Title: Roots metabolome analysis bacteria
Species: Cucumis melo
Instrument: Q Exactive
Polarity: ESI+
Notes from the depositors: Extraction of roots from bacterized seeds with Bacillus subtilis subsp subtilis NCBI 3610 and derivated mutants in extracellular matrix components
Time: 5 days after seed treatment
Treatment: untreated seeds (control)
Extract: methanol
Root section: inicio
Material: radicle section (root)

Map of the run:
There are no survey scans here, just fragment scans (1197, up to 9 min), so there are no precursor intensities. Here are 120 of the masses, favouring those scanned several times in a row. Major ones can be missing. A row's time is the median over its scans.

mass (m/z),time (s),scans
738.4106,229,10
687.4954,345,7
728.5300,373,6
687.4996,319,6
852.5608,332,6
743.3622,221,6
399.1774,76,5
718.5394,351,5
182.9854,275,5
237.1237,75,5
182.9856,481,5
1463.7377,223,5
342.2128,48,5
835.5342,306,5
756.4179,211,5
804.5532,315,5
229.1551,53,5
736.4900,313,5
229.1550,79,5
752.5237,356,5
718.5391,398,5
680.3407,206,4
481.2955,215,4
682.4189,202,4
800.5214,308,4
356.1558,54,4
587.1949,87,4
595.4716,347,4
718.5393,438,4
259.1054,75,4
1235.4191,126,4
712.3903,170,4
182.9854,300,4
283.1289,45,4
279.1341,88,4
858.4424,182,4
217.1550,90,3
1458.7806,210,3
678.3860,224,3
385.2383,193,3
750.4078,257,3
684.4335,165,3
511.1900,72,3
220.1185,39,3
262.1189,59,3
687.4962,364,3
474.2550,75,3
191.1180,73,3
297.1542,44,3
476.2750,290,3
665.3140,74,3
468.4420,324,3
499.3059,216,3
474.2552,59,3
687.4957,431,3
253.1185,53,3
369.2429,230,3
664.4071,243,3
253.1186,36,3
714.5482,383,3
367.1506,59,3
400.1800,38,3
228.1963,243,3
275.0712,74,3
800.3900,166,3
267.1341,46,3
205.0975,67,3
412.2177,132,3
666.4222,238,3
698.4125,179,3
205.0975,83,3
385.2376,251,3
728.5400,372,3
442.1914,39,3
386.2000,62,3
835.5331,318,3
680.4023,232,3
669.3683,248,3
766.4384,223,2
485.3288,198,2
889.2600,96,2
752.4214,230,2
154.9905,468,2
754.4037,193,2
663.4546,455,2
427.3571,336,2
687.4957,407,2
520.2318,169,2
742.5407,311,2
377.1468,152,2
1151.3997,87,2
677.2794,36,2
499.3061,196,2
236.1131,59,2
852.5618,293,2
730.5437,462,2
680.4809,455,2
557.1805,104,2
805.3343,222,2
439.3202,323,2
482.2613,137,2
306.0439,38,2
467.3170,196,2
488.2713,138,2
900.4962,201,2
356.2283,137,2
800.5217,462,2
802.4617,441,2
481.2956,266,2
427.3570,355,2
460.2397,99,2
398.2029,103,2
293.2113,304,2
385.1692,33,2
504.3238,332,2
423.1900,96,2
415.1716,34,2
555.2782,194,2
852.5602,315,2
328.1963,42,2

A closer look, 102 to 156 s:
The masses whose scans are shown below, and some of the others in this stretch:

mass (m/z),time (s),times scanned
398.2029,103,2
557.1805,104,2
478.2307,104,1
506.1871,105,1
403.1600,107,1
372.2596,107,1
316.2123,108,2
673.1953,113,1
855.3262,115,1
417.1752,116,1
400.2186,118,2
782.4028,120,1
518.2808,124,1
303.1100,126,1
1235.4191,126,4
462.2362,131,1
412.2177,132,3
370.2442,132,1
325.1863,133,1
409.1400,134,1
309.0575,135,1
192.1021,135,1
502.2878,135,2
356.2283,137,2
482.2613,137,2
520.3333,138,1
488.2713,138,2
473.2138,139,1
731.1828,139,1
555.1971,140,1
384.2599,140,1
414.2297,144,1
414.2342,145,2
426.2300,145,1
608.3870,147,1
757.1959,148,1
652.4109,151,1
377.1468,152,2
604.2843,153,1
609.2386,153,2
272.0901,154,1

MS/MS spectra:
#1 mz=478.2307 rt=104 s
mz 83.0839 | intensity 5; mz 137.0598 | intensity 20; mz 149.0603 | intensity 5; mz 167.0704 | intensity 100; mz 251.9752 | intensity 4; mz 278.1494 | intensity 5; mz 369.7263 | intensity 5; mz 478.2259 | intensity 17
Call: Unassigned.

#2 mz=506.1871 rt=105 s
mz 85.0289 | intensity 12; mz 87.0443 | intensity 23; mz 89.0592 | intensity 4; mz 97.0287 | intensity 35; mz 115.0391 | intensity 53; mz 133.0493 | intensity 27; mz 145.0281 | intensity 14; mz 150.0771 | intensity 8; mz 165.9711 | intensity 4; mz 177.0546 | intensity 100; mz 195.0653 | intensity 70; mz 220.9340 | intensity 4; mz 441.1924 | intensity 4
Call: Fragments: 195.0653 C10H11O4+, 177.0546 C10H9O3+. Likely COc1cc(C=CC(=O)O)ccc1OC1OC(CO)C(O)C(O)C1OC1OCC(O)(CO)C1O or a close isomer (C21H28O13, [M+NH4]+).
Chance of each structure for C21H28O13 [M+NH4]+:
- 24% COc1cc(C=CC(=O)O)ccc1OC1OC(CO)C(O)C(O)C1OC1OCC(O)(CO)C1O
- 76% not listed

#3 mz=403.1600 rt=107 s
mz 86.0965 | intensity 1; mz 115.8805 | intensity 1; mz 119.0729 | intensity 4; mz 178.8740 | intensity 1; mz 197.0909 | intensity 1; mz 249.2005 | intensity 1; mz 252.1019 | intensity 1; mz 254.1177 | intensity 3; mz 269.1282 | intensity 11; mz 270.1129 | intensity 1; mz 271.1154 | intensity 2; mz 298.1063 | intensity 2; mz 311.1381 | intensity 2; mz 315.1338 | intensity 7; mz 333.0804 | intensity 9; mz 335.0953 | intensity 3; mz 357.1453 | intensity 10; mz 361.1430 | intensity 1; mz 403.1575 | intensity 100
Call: Tentative composition C16H28NaO10+. This ion alone may not settle the call.

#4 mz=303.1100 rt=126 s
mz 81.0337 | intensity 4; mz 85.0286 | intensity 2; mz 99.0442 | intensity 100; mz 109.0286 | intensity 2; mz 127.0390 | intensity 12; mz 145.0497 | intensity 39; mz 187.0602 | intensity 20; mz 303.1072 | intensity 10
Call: Fragments with one fitting formula: 127.0390 C6H7O3+, 99.0442 C5H7O2+.

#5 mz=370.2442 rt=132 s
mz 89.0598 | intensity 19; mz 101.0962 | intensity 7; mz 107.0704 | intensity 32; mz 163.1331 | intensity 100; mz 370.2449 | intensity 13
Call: Formula candidates: C16H36NO8+, score 0.85. Top candidate: [M+NH4]+ of C16H32O8. Under C16H36NO8+: peaks explained: 163.1331 C8H19O3+, 107.0704 C4H11O3+, 89.0598 C4H9O2+.

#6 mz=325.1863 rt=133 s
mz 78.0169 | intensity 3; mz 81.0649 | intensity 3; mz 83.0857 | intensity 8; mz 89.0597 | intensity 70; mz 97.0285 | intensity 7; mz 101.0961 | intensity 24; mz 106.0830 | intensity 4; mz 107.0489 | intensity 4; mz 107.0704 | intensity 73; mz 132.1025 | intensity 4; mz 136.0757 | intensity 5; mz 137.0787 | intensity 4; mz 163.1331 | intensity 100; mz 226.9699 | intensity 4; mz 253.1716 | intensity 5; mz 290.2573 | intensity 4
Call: Neutral losses: C6H10O5 to 163.1331. Likely CCCCOCCOCCOC1OC(CO)C(O)C(O)C1O or a close isomer (C14H28O8, [M+H]+). Class: Organooxygen compounds.

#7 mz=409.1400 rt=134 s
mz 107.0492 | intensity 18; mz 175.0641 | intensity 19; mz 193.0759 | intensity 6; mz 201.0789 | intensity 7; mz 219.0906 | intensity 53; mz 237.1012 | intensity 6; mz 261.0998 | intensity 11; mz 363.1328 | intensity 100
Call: Likely metal adduct ion.

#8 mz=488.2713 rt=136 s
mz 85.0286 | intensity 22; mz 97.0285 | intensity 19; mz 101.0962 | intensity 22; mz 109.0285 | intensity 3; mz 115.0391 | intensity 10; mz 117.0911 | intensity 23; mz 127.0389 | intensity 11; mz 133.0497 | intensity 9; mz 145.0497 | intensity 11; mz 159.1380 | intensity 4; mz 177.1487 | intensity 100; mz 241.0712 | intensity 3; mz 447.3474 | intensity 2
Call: Fragment formulas: 177.1487 C9H21O3+, 117.0911 C6H13O2+, 101.0962 C6H13O+, 85.0286 C4H5O2+. Tentative composition C20H42NO12+.

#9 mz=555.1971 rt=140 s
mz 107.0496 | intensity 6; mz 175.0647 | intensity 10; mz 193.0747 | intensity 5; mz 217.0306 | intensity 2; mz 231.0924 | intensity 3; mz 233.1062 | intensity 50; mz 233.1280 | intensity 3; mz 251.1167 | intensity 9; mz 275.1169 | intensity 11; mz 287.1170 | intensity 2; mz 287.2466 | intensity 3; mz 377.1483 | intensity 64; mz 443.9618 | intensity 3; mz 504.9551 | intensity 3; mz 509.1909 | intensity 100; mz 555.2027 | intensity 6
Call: Neutral losses: CH2O2 to 509.1909. Fragments with one fitting formula: 107.0496 C7H7O+.

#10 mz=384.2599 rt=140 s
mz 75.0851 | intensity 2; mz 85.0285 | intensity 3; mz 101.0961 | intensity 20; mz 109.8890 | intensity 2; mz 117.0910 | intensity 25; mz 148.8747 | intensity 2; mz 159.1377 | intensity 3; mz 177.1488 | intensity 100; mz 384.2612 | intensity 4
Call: Assigned product ions: 177.1488 C9H21O3+, 117.0910 C6H13O2+, 101.0961 C6H13O+. Tentative composition C17H38NO8+.

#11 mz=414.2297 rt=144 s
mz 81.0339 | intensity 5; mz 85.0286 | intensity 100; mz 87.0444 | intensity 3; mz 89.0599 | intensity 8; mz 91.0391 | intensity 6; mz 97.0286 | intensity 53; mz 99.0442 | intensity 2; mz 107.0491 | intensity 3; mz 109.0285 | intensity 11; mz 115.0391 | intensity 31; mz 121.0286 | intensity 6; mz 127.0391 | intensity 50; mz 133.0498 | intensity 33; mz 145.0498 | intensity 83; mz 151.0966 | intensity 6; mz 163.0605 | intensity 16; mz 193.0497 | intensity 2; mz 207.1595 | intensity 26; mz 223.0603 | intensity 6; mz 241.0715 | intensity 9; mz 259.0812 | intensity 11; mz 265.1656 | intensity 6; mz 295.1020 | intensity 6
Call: Fragments with one fitting formula: 145.0498 C6H9O4+, 133.0498 C5H9O4+, 127.0391 C6H7O3+, 97.0286 C5H5O2+, 85.0286 C4H5O2+. Formula candidates: C24H32NO5+, score 0.14.

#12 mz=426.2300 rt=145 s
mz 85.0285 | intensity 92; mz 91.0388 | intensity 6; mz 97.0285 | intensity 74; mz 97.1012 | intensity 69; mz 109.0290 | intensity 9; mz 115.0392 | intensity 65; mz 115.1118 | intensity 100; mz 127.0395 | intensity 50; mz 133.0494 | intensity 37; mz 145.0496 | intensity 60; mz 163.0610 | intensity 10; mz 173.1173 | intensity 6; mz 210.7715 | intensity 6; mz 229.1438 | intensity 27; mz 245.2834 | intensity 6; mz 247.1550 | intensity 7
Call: Fragments with one fitting formula: 115.1118 C7H15O+, 115.0392 C5H7O3+, 97.1012 C7H13+, 97.0285 C5H5O2+, 85.0285 C4H5O2+. Formula candidates: C22H36NO5S+, score 0.09.

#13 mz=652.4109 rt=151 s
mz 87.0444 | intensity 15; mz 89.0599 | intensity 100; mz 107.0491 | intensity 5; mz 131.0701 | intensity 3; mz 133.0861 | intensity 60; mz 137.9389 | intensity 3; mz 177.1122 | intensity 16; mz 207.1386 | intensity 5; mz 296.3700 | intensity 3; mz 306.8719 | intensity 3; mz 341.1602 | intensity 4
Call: Assigned ions: 177.1122 C8H17O4+, 133.0861 C6H13O3+, 89.0599 C4H9O2+, 87.0444 C4H7O2+. Likely HO-PEG14-OH, OCCOCCOCCOCCOCCOCCOCCOCCOCCOCCOCCOCCOCCOCCO (C28H58O15, [M+NH4]+). Class: Organooxygen compounds.
Chance of each structure for C28H58O15 [M+NH4]+:
- 85% HO-PEG14-OH, OCCOCCOCCOCCOCCOCCOCCOCCOCCOCCOCCOCCOCCOCCO
- 15% not listed

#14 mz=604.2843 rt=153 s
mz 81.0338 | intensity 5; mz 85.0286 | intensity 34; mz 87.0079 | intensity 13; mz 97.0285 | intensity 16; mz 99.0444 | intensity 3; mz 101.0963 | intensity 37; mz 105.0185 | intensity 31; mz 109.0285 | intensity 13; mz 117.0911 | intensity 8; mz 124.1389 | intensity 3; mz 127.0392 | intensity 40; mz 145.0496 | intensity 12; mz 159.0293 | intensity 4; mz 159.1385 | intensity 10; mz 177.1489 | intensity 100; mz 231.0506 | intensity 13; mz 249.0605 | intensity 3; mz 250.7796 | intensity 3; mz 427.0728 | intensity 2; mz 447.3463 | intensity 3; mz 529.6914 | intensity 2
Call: Assigned product ions: 177.1489 C9H21O3+, 127.0392 C6H7O3+, 105.0185 C3H5O4+, 101.0963 C6H13O+, 97.0285 C5H5O2+, 85.0286 C4H5O2+. Tentative composition C24H46NO16+.

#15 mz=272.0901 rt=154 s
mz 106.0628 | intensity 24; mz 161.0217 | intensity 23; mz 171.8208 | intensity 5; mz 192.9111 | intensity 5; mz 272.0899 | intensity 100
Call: Fragments: 161.0217 C7H6NaO3+, 106.0628 C5H9NNa+. Tentative composition C13H15NNaO4+.

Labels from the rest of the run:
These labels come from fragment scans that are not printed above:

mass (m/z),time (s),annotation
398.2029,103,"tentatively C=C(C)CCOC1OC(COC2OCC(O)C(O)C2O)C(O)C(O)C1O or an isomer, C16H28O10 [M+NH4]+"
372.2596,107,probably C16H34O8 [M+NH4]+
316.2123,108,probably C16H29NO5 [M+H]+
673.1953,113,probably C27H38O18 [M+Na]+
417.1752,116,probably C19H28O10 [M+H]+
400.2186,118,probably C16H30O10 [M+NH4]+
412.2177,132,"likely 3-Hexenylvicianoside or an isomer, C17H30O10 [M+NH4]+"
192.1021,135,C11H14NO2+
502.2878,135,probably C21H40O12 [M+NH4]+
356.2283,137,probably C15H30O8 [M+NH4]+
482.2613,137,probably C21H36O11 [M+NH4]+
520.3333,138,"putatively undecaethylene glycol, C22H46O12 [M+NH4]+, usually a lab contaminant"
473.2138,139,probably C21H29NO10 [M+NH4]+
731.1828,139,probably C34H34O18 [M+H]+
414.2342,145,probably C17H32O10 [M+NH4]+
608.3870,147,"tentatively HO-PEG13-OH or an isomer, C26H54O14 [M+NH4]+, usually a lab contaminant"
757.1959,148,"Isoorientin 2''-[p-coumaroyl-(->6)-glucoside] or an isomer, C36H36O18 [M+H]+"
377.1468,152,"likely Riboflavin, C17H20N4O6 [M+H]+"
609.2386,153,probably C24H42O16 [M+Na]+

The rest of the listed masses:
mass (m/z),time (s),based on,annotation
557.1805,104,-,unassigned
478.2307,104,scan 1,unassigned
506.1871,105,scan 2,"likely COc1cc(C=CC(=O)O)ccc1OC1OC(CO)C(O)C(O)C1OC1OCC(O)(CO)C1O or an isomer, C21H28O13 [M+NH4]+"
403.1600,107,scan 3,tentatively C16H28NaO10+
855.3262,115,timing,probably [2M+Na]+ of the molecule that gives 417.1752 (C19H28O10)
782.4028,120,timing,probably [2M+NH4]+ of the molecule that gives 400.2186 (C16H30O10)
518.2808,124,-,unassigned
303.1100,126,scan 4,unassigned
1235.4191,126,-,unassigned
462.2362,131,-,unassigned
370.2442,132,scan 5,unassigned
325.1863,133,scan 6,"likely CCCCOCCOCCOC1OC(CO)C(O)C(O)C1O or an isomer, C14H28O8 [M+H]+, usually a lab contaminant"
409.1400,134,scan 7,probably a metal adduct ion
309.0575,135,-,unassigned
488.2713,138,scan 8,tentatively C20H42NO12+
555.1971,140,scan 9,unassigned
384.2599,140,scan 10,tentatively C17H38NO8+
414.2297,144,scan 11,unassigned
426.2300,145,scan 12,unassigned
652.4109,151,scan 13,"likely HO-PEG14-OH, C28H58O15 [M+NH4]+, usually a lab contaminant"
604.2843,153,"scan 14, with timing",probably [M+NH4]+ of the molecule that gives 609.2386 (C24H42O16)
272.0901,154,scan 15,tentatively C13H15NNaO4+

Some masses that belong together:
- At 116 s, 2 masses probably come from one molecule, C19H28O10: 417.1752 [M+H]+ and 855.3262 [2M+Na]+.
- At 118 s, 2 masses probably come from one molecule, C16H30O10: 400.2186 [M+NH4]+ and 782.4028 [2M+NH4]+.
- At 153 s, 2 masses probably come from one molecule, C24H42O16: 609.2386 [M+Na]+ and 604.2843 [M+NH4]+.